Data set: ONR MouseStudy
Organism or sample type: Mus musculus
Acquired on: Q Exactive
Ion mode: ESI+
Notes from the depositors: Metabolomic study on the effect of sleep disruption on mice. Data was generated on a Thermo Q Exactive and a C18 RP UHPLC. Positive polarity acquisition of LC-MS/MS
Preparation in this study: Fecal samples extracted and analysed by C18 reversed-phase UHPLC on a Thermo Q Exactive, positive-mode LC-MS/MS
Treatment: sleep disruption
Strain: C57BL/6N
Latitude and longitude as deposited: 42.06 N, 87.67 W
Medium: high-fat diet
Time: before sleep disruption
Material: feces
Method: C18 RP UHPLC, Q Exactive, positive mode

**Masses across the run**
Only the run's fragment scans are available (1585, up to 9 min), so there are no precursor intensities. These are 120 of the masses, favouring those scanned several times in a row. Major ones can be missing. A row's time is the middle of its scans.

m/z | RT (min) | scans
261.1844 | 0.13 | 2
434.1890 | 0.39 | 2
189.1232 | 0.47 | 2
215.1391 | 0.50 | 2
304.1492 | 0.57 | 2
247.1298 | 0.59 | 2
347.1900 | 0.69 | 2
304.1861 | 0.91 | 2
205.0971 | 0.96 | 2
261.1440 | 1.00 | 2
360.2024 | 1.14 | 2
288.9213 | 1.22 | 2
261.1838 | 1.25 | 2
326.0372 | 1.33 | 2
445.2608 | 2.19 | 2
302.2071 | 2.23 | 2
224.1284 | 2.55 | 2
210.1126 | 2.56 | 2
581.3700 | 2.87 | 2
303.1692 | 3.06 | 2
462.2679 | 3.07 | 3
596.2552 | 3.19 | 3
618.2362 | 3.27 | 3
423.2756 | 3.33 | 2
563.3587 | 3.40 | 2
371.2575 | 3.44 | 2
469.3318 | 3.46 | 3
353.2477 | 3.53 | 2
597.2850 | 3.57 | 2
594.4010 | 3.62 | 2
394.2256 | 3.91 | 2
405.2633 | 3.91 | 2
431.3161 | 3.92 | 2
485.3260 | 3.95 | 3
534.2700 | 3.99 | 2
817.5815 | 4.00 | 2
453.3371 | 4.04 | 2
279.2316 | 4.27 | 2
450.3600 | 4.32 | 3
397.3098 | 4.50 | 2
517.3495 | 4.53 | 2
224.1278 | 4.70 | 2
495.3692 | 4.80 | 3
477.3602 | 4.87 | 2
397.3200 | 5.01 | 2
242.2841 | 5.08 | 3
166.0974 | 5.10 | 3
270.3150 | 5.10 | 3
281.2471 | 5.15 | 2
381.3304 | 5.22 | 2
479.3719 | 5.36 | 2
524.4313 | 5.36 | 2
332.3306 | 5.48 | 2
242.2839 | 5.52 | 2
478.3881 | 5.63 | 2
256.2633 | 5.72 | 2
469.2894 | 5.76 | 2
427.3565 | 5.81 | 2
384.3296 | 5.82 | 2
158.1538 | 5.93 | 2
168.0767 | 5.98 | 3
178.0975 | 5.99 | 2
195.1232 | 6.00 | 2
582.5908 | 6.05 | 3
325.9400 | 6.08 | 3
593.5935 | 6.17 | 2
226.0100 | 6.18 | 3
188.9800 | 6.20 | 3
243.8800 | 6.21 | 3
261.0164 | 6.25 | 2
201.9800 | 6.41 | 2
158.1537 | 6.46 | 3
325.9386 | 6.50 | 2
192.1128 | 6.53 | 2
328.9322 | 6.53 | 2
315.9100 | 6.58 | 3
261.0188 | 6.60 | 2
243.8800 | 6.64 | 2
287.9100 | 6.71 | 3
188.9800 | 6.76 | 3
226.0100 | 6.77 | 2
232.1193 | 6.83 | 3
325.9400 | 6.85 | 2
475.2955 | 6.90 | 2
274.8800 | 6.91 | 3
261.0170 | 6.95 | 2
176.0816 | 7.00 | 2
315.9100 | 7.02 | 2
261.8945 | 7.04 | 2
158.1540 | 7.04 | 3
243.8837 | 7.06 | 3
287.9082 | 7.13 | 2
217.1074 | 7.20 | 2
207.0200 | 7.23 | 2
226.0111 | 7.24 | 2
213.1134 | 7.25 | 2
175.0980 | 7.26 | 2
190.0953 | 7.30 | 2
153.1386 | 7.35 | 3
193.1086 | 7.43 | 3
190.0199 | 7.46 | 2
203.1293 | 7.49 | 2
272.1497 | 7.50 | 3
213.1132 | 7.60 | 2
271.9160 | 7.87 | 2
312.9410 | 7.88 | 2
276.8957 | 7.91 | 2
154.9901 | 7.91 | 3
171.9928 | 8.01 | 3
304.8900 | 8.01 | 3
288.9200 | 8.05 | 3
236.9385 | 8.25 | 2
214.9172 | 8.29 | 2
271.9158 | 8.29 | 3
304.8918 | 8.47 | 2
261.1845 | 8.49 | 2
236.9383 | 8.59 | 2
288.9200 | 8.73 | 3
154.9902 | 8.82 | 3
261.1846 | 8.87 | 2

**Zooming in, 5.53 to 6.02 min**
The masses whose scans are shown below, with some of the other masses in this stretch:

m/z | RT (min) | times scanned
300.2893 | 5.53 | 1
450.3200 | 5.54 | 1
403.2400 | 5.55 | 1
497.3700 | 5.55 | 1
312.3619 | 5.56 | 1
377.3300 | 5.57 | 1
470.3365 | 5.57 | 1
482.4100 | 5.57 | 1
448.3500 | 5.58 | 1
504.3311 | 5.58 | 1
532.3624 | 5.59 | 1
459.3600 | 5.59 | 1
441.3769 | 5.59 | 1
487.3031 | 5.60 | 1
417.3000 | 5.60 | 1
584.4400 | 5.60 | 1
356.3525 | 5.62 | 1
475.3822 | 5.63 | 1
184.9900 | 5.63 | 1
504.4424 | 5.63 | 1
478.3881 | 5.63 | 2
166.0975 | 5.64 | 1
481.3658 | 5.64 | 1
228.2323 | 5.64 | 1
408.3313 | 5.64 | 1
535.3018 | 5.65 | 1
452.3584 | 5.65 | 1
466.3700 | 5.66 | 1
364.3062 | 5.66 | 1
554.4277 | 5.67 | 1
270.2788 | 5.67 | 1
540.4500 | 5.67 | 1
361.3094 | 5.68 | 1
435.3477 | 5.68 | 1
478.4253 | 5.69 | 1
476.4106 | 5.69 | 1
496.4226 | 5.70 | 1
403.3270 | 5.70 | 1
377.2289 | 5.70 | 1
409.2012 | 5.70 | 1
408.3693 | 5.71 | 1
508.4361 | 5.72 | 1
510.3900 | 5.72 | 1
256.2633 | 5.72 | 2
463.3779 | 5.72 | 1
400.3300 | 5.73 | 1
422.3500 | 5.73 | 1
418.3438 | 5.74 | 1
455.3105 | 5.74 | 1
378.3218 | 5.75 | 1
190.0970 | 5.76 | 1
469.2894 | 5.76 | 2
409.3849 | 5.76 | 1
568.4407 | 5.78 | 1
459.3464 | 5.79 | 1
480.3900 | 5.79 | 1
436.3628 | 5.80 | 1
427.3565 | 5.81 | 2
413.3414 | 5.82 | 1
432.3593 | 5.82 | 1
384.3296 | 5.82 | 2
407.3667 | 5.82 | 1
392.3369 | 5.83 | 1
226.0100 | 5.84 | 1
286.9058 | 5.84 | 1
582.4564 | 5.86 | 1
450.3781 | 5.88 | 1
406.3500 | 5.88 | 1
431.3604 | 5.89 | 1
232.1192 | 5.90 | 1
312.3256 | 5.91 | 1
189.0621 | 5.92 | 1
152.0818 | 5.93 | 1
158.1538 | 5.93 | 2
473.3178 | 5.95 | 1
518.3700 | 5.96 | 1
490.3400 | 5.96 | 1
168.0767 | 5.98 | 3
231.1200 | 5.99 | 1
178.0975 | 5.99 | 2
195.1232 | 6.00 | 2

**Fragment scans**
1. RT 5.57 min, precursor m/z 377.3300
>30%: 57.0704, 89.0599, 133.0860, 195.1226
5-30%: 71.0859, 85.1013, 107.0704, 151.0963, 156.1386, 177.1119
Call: Small ions: 107.0704 C4H11O3+, 89.0599 C4H9O2+, 85.1013 C6H13+, 71.0859 C5H11+, 57.0704 C4H9+.

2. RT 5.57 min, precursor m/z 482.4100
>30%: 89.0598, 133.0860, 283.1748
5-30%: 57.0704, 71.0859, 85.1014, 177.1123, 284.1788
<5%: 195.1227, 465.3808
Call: Small ions: 89.0598 C4H9O2+, 85.1014 C6H13+, 71.0859 C5H11+, 57.0704 C4H9+.

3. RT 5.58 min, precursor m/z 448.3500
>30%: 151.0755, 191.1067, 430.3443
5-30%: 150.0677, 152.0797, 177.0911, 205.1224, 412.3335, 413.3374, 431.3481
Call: No confident match or formula.

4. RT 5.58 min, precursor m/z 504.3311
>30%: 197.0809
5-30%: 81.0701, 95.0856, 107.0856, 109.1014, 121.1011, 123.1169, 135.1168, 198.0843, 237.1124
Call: Likely formula C29H42O6 ([M+NH4]+, ion C29H46NO6+).
Assigned peaks: 81.0701: C6H9+; 95.0856: C7H11+; 107.0856: C8H11+; 109.1014: C8H13+; 121.1011: C9H13+; 123.1169: C9H15+; 135.1168: C10H15+; 197.0809: C10H13O4+; 237.1124: C13H17O4+

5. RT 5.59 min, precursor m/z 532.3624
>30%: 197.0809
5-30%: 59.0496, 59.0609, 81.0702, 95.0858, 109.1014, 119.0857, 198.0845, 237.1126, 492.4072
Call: Likely formula C31H46O6 ([M+NH4]+, ion C31H50NO6+).
Assigned peaks: 59.0496: C3H7O+; 81.0702: C6H9+; 95.0858: C7H11+; 109.1014: C8H13+; 119.0857: C9H11+; 197.0809: C10H13O4+; 237.1126: C13H17O4+

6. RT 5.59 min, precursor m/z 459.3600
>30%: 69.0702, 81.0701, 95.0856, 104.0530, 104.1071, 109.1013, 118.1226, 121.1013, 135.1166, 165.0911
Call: Likely formula C25H50N2O3S ([M+H]+, ion C25H51N2O3S+). A better scan would help confirm this.
Assigned peaks: 69.0702: C5H9+; 81.0701: C6H9+; 95.0856: C7H11+; 104.0530: C4H10NS+; 104.1071: C5H14NO+; 109.1013: C8H13+; 118.1226: C6H16NO+; 121.1013: C9H13+; 135.1166: C10H15+; 165.0911: C10H13O2+

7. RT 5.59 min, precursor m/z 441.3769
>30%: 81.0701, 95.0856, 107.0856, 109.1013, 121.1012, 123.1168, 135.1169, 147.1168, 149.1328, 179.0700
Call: Small ions: 149.1328 C11H17+, 147.1168 C11H15+, 135.1169 C10H15+, 123.1168 C9H15+, 121.1012 C9H13+, 109.1013 C8H13+, 107.0856 C8H11+, 95.0856 C7H11+, 81.0701 C6H9+.

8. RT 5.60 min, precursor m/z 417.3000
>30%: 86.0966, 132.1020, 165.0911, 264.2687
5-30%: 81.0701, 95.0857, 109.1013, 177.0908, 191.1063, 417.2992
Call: Small ions: 109.1013 C8H13+, 95.0857 C7H11+, 86.0966 C5H12N+, 81.0701 C6H9+.

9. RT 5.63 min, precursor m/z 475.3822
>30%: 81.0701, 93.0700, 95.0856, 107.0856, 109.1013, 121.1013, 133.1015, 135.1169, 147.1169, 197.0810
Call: Likely formula C30H50O4 ([M+H]+, ion C30H51O4+).
Assigned peaks: 81.0701: C6H9+; 93.0700: C7H9+; 95.0856: C7H11+; 107.0856: C8H11+; 109.1013: C8H13+; 121.1013: C9H13+; 133.1015: C10H13+; 135.1169: C10H15+; 147.1169: C11H15+; 197.0810: C10H13O4+

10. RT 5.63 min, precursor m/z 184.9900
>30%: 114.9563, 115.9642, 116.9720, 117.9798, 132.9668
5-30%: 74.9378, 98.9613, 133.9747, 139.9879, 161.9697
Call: Reads as inorganic or metal-containing ion.

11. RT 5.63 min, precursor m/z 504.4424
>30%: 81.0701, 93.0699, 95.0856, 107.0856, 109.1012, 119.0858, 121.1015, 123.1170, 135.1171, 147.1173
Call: Likely formula C32H54O3 ([M+NH4]+, ion C32H58NO3+).
Assigned peaks: 81.0701: C6H9+; 93.0699: C7H9+; 95.0856: C7H11+; 107.0856: C8H11+; 109.1012: C8H13+; 119.0858: C9H11+; 121.1015: C9H13+; 123.1170: C9H15+; 135.1171: C10H15+; 147.1173: C11H15+

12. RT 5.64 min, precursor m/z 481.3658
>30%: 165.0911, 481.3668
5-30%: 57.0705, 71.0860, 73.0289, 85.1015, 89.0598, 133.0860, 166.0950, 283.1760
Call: Best ion formula, uncertain: C30H50NaO3+. A better scan would help confirm this.
Assigned peaks: 57.0705: C4H9+; 71.0860: C5H11+; 73.0289: C3H5O2+; 85.1015: C6H13+; 165.0911: C10H13O2+; 481.3668: C30H50NaO3+ precursor

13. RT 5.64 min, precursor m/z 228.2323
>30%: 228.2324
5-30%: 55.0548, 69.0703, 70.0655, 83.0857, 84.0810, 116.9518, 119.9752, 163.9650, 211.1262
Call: Best ion formula, uncertain: C14H30NO+. A better scan would help confirm this.

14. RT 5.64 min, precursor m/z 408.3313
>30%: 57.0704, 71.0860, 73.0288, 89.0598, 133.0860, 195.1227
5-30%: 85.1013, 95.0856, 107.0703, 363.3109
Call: Tentatively 2-[2-[2-(2-dodecoxyethoxy)ethoxy]ethoxy]ethyl formate, CCCCCCCCCCCCOCCOCCOCCOCCOC=O or a related isomer (C21H42O6, [M+NH4]+).
Assigned peaks: 57.0704: C4H9+; 71.0860: C5H11+; 73.0288: C3H5O2+; 85.1013: C6H13+; 95.0856: C7H11+; 107.0703: C4H11O3+; 195.1227: C8H19O5+; 363.3109: C20H43O5+

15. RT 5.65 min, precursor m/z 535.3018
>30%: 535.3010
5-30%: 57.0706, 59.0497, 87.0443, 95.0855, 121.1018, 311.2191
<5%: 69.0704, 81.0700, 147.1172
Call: Small ions: 147.1172 C11H15+, 121.1018 C9H13+, 95.0855 C7H11+, 87.0443 C4H7O2+, 81.0700 C6H9+, 69.0704 C5H9+, 59.0497 C3H7O+, 57.0706 C4H9+. Tentative formulas, best first: C28H43N2O8+ 0.16; C31H44NaO6+ 0.11.

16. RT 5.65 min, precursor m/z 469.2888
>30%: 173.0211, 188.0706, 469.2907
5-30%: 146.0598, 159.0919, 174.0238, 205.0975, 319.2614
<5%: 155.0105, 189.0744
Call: Best ion formula, uncertain: C22H46O8P+. A better scan would help confirm this.
Assigned peaks: 155.0105: C3H8O5P+; 173.0211: C3H10O6P+; 205.0975: C9H18O3P+; 319.2614: C21H35O2+; 469.2907: C22H46O8P+ precursor

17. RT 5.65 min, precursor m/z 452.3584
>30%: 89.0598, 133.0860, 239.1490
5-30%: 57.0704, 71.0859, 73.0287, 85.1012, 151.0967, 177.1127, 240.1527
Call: Likely formula C23H46O7 ([M+NH4]+, ion C23H50NO7+). Likely class: Carboxylic acids and derivatives.
Structure candidates for C23H46O7 [M+NH4]+, most likely first: CCCCCCCCCCCCOCCOCCOCCOCCOCCOC=O (in silico), p=0.09; C=CCCCCCCCCCOCCOCCOCCOCCOCCOCCO, p=0.07; other, p=0.84
Assigned peaks: 57.0704: C4H9+; 71.0859: C5H11+; 73.0287: C3H5O2+; 85.1012: C6H13+; 89.0598: C4H9O2+; 133.0860: C6H13O3+; 151.0967: C6H15O4+; 177.1127: C8H17O4+; 239.1490: C10H23O6+

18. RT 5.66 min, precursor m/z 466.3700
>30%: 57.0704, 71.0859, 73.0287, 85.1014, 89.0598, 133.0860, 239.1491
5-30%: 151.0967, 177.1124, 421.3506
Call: Best ion formula, uncertain: C24H52NO7+. A better scan would help confirm this.
Assigned peaks: 57.0704: C4H9+; 71.0859: C5H11+; 73.0287: C3H5O2+; 85.1014: C6H13+; 151.0967: C6H15O4+; 239.1491: C10H23O6+; 421.3506: C23H49O6+

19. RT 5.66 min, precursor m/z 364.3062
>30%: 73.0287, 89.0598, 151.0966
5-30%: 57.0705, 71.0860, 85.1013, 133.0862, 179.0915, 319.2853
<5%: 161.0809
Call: Likely 2-[2-(2-dodecoxyethoxy)ethoxy]ethyl formate, CCCCCCCCCCCCOCCOCCOCCOC=O or a close isomer (C19H38O5, [M+NH4]+).
Assigned peaks: 57.0705: C4H9+; 71.0860: C5H11+; 73.0287: C3H5O2+; 85.1013: C6H13+; 151.0966: C6H15O4+; 161.0809: C7H13O4+; 179.0915: C7H15O5+; 319.2853: C18H39O4+

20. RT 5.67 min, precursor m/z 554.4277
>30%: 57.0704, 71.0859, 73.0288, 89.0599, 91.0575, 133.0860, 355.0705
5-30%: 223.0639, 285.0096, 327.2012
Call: Likely formula C28H56O9 ([M+NH4]+, ion C28H60NO9+). A better scan would help confirm this.
Structure candidates for C28H56O9 [M+NH4]+, most likely first: CCCCCCCCCCCCCC(=O)OCCOCCOCCOCCOCCOCCOCCO, p=0.21; other, p=0.79
Assigned peaks: 57.0704: C4H9+; 71.0859: C5H11+; 73.0288: C3H5O2+; 89.0599: C4H9O2+; 133.0860: C6H13O3+; 327.2012: C14H31O8+

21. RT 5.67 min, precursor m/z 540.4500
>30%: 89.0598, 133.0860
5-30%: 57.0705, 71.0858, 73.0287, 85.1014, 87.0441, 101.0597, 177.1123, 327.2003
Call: Tentatively CCCCCCCCCCCCCCOCCOCCOCCOCCOCCOCCOCCO or a related isomer (C28H58O8, [M+NH4]+).
Assigned peaks: 57.0705: C4H9+; 71.0858: C5H11+; 73.0287: C3H5O2+; 85.1014: C6H13+; 87.0441: C4H7O2+; 101.0597: C5H9O2+; 327.2003: C14H31O8+

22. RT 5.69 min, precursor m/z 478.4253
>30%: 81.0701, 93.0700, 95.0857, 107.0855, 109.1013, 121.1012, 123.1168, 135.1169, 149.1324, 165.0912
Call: Tentatively Protopanaxadiol, CC(C)=CCCC(C)(O)C1CCC2(C)C1C(O)CC1C3(C)CCC(O)C(C)(C)C3CCC12C or a related isomer (C30H52O3, [M+NH4]+).
Structure candidates for C30H52O3 [M+NH4]+, most likely first: Protopanaxadiol, CC(C)=CCCC(C)(O)C1CCC2(C)C1C(O)CC1C3(C)CCC(O)C(C)(C)C3CCC12C, p=0.22; Panaxadiol, CC1(C)CCCC(C)(C2CCC3(C)C2C(O)CC2C4(C)CCC(O)C(C)(C)C4CCC23C)O1, p=0.04; other, p=0.74
Assigned peaks: 81.0701: C6H9+; 93.0700: C7H9+; 95.0857: C7H11+; 107.0855: C8H11+; 109.1013: C8H13+; 121.1012: C9H13+; 123.1168: C9H15+; 135.1169: C10H15+; 149.1324: C11H17+; 165.0912: C10H13O2+

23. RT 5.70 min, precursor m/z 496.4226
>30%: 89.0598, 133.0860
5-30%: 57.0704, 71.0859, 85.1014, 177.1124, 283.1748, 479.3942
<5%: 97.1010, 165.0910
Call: Tentatively 3,6,9,12,15,18-Hexaoxadotriacontan-1-ol, CCCCCCCCCCCCCCOCCOCCOCCOCCOCCOCCO or a related isomer (C26H54O7, [M+NH4]+).
Assigned peaks: 57.0704: C4H9+; 71.0859: C5H11+; 85.1014: C6H13+; 165.0910: C10H13O2+; 283.1748: C12H27O7+; 479.3942: C26H55O7+

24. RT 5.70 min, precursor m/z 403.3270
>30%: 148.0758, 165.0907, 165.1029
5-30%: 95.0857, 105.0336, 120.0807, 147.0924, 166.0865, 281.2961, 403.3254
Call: Small ions: 120.0807 C8H10N+, 95.0857 C7H11+.

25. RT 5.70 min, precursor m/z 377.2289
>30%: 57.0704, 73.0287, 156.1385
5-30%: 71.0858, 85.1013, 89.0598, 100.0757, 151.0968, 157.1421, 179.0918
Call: Small ions: 89.0598 C4H9O2+, 85.1013 C6H13+, 73.0287 C3H5O2+, 71.0858 C5H11+, 57.0704 C4H9+. Tentative formulas, best first: C17H33N2O7+ 0.31.

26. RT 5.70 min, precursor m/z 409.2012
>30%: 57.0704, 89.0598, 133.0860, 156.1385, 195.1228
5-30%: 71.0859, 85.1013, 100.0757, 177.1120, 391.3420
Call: Best ion formula, uncertain: C25H29O5+. This spectrum alone may not be enough to confirm it.
Assigned peaks: 57.0704: C4H9+; 71.0859: C5H11+; 85.1013: C6H13+; 195.1228: C8H19O5+

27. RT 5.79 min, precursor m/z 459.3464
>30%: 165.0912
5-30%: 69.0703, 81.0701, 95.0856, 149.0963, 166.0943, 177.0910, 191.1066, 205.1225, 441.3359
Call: The ion is C29H47O4+. Likely class: Prenol lipids.
Assigned peaks: 69.0703: C5H9+; 81.0701: C6H9+; 95.0856: C7H11+; 149.0963: C10H13O+; 165.0912: C10H13O2+; 177.0910: C11H13O2+; 191.1066: C12H15O2+; 205.1225: C13H17O2+; 441.3359: C29H45O3+

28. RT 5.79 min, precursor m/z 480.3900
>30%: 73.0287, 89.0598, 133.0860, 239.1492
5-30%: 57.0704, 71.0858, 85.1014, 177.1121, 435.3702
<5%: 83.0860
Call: Likely formula C25H50O7 ([M+NH4]+, ion C25H54NO7+). Likely class: Carboxylic acids and derivatives.
Structure candidates for C25H50O7 [M+NH4]+, most likely first: CCCCCCCCCCCCCCOCCOCCOCCOCCOCCOC=O (in silico), p=0.11; CCCCCCCCCCCCCOCCOCCOCCOCCOCCOC(C)=O, p=0.05; other, p=0.84
Assigned peaks: 57.0704: C4H9+; 71.0858: C5H11+; 73.0287: C3H5O2+; 83.0860: C6H11+; 85.1014: C6H13+; 239.1492: C10H23O6+; 435.3702: C24H51O6+

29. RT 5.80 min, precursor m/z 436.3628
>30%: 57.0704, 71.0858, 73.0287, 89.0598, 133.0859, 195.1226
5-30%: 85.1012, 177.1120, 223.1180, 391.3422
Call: Likely formula C23H46O6 ([M+NH4]+, ion C23H50NO6+).
Structure candidates for C23H46O6 [M+NH4]+, most likely first: CCCCCCCCCCCCCCOCCOCCOCCOCCOC=O (in silico), p=0.21; other, p=0.79
Assigned peaks: 57.0704: C4H9+; 71.0858: C5H11+; 73.0287: C3H5O2+; 85.1012: C6H13+; 195.1226: C8H19O5+; 223.1180: C9H19O6+; 391.3422: C22H47O5+

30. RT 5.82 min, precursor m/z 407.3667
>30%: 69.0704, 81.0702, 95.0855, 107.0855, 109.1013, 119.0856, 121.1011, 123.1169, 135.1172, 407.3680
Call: The ion is C30H47+.
Assigned peaks: 69.0704: C5H9+; 81.0702: C6H9+; 95.0855: C7H11+; 107.0855: C8H11+; 109.1013: C8H13+; 119.0856: C9H11+; 121.1011: C9H13+; 123.1169: C9H15+; 135.1172: C10H15+; 407.3680: C30H47+ precursor

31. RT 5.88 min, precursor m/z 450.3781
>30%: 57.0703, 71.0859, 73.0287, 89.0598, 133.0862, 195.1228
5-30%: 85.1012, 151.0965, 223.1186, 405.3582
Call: Likely formula C24H48O6 ([M+NH4]+, ion C24H52NO6+). Likely class: Carboxylic acids and derivatives.
Structure candidates for C24H48O6 [M+NH4]+, most likely first: CCCCCCCCCCCCCCCOCCOCCOCCOCCOC=O (in silico), p=0.20; other, p=0.80
Assigned peaks: 57.0703: C4H9+; 71.0859: C5H11+; 73.0287: C3H5O2+; 85.1012: C6H13+; 151.0965: C6H15O4+; 195.1228: C8H19O5+; 223.1186: C9H19O6+; 405.3582: C23H49O5+

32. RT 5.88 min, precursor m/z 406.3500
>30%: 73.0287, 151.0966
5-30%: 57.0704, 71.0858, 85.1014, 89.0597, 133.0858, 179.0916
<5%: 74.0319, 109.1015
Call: Likely formula C22H44O5 ([M+NH4]+, ion C22H48NO5+).
Structure candidates for C22H44O5 [M+NH4]+, most likely first: CCCCCCCCCCCCCCCOCCOCCOCCOC=O (in silico), p=0.16; other, p=0.84
Assigned peaks: 57.0704: C4H9+; 71.0858: C5H11+; 73.0287: C3H5O2+; 85.1014: C6H13+; 151.0966: C6H15O4+; 179.0916: C7H15O5+

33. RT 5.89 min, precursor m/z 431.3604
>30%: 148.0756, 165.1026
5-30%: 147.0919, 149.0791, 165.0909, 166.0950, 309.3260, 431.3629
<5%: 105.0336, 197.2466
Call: Likely formula C27H46N2O2 ([M+H]+, ion C27H47N2O2+). Likely class: Benzene and substituted derivatives.
Assigned peaks: 105.0336: C7H5O+; 147.0919: C9H11N2+; 148.0756: C9H10NO+; 165.0909: C10H13O2+; 165.1026: C9H13N2O+; 309.3260: C20H41N2+; 431.3629: C27H47N2O2+ precursor

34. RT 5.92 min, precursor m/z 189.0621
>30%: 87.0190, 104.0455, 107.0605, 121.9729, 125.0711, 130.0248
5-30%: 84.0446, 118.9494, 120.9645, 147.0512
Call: Likely formula C5H8N4O4 ([M+H]+, ion C5H9N4O4+).
Assigned peaks: 84.0446: C4H6NO+; 87.0190: C2H3N2O2+; 130.0248: C3H4N3O3+

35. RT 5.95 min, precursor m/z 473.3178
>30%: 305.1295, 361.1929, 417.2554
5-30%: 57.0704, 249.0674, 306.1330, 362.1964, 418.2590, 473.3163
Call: Likely formula C29H45O3P ([M+H]+, ion C29H46O3P+).
Structure candidates for C29H45O3P [M+H]+, most likely first: CC(C)(C)c1ccc(OP(C)(=O)Oc2ccc(C(C)(C)C)cc2C(C)(C)C)c(C(C)(C)C)c1, p=0.25; bis(2,4-ditert-butylphenyl) methyl phosphite, COP(Oc1ccc(C(C)(C)C)cc1C(C)(C)C)Oc1ccc(C(C)(C)C)cc1C(C)(C)C, p=0.14; Cc1cc(C(C)(C)C)c(OP(O)Oc2ccc(C(C)(C)C)cc2C(C)(C)C)c(C(C)(C)C)c1, p=0.11; other, p=0.50
Assigned peaks: 57.0704: C4H9+; 249.0674: C13H14O3P+; 305.1295: C17H22O3P+; 361.1929: C21H30O3P+; 417.2554: C25H38O3P+; 473.3163: C29H46O3P+ precursor

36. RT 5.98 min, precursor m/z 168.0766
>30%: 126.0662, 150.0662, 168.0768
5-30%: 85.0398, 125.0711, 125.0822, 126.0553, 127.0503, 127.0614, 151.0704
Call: Likely formula C7H9N3O2 ([M+H]+, ion C7H10N3O2+).
Assigned peaks: 85.0398: C3H5N2O+; 125.0711: C6H9N2O+; 126.0553: C6H8NO2+; 126.0662: C5H8N3O+; 127.0503: C5H7N2O2+; 150.0662: C7H8N3O+; 168.0768: C7H10N3O2+ precursor

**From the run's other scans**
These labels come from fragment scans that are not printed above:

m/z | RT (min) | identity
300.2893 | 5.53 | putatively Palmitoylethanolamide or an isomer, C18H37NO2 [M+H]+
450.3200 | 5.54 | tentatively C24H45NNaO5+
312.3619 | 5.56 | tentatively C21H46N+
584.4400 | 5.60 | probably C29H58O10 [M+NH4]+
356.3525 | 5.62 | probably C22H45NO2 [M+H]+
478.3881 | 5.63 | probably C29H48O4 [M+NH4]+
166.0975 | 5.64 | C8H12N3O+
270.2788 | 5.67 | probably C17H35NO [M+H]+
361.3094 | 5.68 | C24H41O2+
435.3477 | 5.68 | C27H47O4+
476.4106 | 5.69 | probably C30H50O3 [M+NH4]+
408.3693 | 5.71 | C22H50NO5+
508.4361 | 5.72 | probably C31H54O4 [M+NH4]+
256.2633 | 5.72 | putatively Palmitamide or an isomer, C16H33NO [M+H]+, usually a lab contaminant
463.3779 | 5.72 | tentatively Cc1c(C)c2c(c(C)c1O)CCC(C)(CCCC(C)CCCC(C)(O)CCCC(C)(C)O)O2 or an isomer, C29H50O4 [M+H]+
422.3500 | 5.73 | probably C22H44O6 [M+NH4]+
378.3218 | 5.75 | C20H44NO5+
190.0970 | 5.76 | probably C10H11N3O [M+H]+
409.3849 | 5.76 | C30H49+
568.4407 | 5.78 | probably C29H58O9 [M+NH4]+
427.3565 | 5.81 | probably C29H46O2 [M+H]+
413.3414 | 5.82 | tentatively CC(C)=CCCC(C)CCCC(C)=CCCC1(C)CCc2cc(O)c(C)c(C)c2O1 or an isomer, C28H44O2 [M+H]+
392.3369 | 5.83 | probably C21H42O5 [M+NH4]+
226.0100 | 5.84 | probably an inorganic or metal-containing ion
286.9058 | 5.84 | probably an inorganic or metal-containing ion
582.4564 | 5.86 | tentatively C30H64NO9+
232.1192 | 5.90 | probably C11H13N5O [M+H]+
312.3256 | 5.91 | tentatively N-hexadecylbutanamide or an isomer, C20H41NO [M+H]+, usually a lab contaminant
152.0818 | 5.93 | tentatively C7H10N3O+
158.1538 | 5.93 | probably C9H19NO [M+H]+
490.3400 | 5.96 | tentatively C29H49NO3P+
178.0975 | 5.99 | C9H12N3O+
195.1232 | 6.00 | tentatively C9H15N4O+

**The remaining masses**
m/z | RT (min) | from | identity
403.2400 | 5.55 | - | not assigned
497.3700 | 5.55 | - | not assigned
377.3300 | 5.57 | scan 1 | not assigned
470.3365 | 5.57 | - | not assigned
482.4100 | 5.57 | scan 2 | not assigned
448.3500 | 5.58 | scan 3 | not assigned
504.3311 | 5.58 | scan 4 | probably C29H42O6 [M+NH4]+
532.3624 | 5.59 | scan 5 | probably C31H46O6 [M+NH4]+
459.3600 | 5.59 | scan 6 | probably C25H50N2O3S [M+H]+
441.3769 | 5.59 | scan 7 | not assigned
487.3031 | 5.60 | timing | probably [M+H]+ of the molecule that gives 504.3311 (C29H42O6)
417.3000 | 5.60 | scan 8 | not assigned
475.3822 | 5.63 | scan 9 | probably C30H50O4 [M+H]+
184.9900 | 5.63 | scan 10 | probably an inorganic or metal-containing ion
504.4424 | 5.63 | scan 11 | probably C32H54O3 [M+NH4]+
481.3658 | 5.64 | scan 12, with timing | probably [M+Na]+ of the molecule that gives 476.4106 (C30H50O3)
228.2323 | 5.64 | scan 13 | tentatively C14H30NO+
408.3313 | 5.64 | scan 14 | tentatively 2-[2-[2-(2-dodecoxyethoxy)ethoxy]ethoxy]ethyl formate or an isomer, C21H42O6 [M+NH4]+, usually a lab contaminant
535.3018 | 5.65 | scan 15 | not assigned
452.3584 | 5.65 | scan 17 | probably C23H46O7 [M+NH4]+
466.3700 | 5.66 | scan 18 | tentatively C24H52NO7+
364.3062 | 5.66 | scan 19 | likely 2-[2-(2-dodecoxyethoxy)ethoxy]ethyl formate or an isomer, C19H38O5 [M+NH4]+, usually a lab contaminant
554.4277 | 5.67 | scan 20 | probably C28H56O9 [M+NH4]+
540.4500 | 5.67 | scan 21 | tentatively CCCCCCCCCCCCCCOCCOCCOCCOCCOCCOCCOCCO or an isomer, C28H58O8 [M+NH4]+, usually a lab contaminant
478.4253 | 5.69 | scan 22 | tentatively Protopanaxadiol or an isomer, C30H52O3 [M+NH4]+
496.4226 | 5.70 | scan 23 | tentatively 3,6,9,12,15,18-Hexaoxadotriacontan-1-ol or an isomer, C26H54O7 [M+NH4]+, usually a lab contaminant
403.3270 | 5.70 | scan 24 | not assigned
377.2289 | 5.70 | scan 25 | not assigned
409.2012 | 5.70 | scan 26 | tentatively C25H29O5+
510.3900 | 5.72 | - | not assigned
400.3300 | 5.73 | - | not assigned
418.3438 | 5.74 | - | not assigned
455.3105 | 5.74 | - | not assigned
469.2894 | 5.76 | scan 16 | tentatively C22H46O8P+
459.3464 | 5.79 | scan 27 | C29H47O4+
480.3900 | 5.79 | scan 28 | probably C25H50O7 [M+NH4]+
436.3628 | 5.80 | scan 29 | probably C23H46O6 [M+NH4]+
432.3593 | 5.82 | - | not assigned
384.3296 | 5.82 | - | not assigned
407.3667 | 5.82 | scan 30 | C30H47+
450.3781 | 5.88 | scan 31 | probably C24H48O6 [M+NH4]+
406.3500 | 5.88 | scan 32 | probably C22H44O5 [M+NH4]+
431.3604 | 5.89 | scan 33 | probably C27H46N2O2 [M+H]+
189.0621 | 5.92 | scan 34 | probably C5H8N4O4 [M+H]+
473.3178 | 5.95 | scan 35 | probably C29H45O3P [M+H]+
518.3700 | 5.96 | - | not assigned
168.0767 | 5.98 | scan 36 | probably C7H9N3O2 [M+H]+
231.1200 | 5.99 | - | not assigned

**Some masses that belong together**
- At 5.58 min, 2 masses probably come from one molecule, C29H42O6: 504.3311 [M+NH4]+ and 487.3031 [M+H]+.
- At 5.69 min, 2 masses probably come from one molecule, C30H50O3: 476.4106 [M+NH4]+ and 481.3658 [M+Na]+.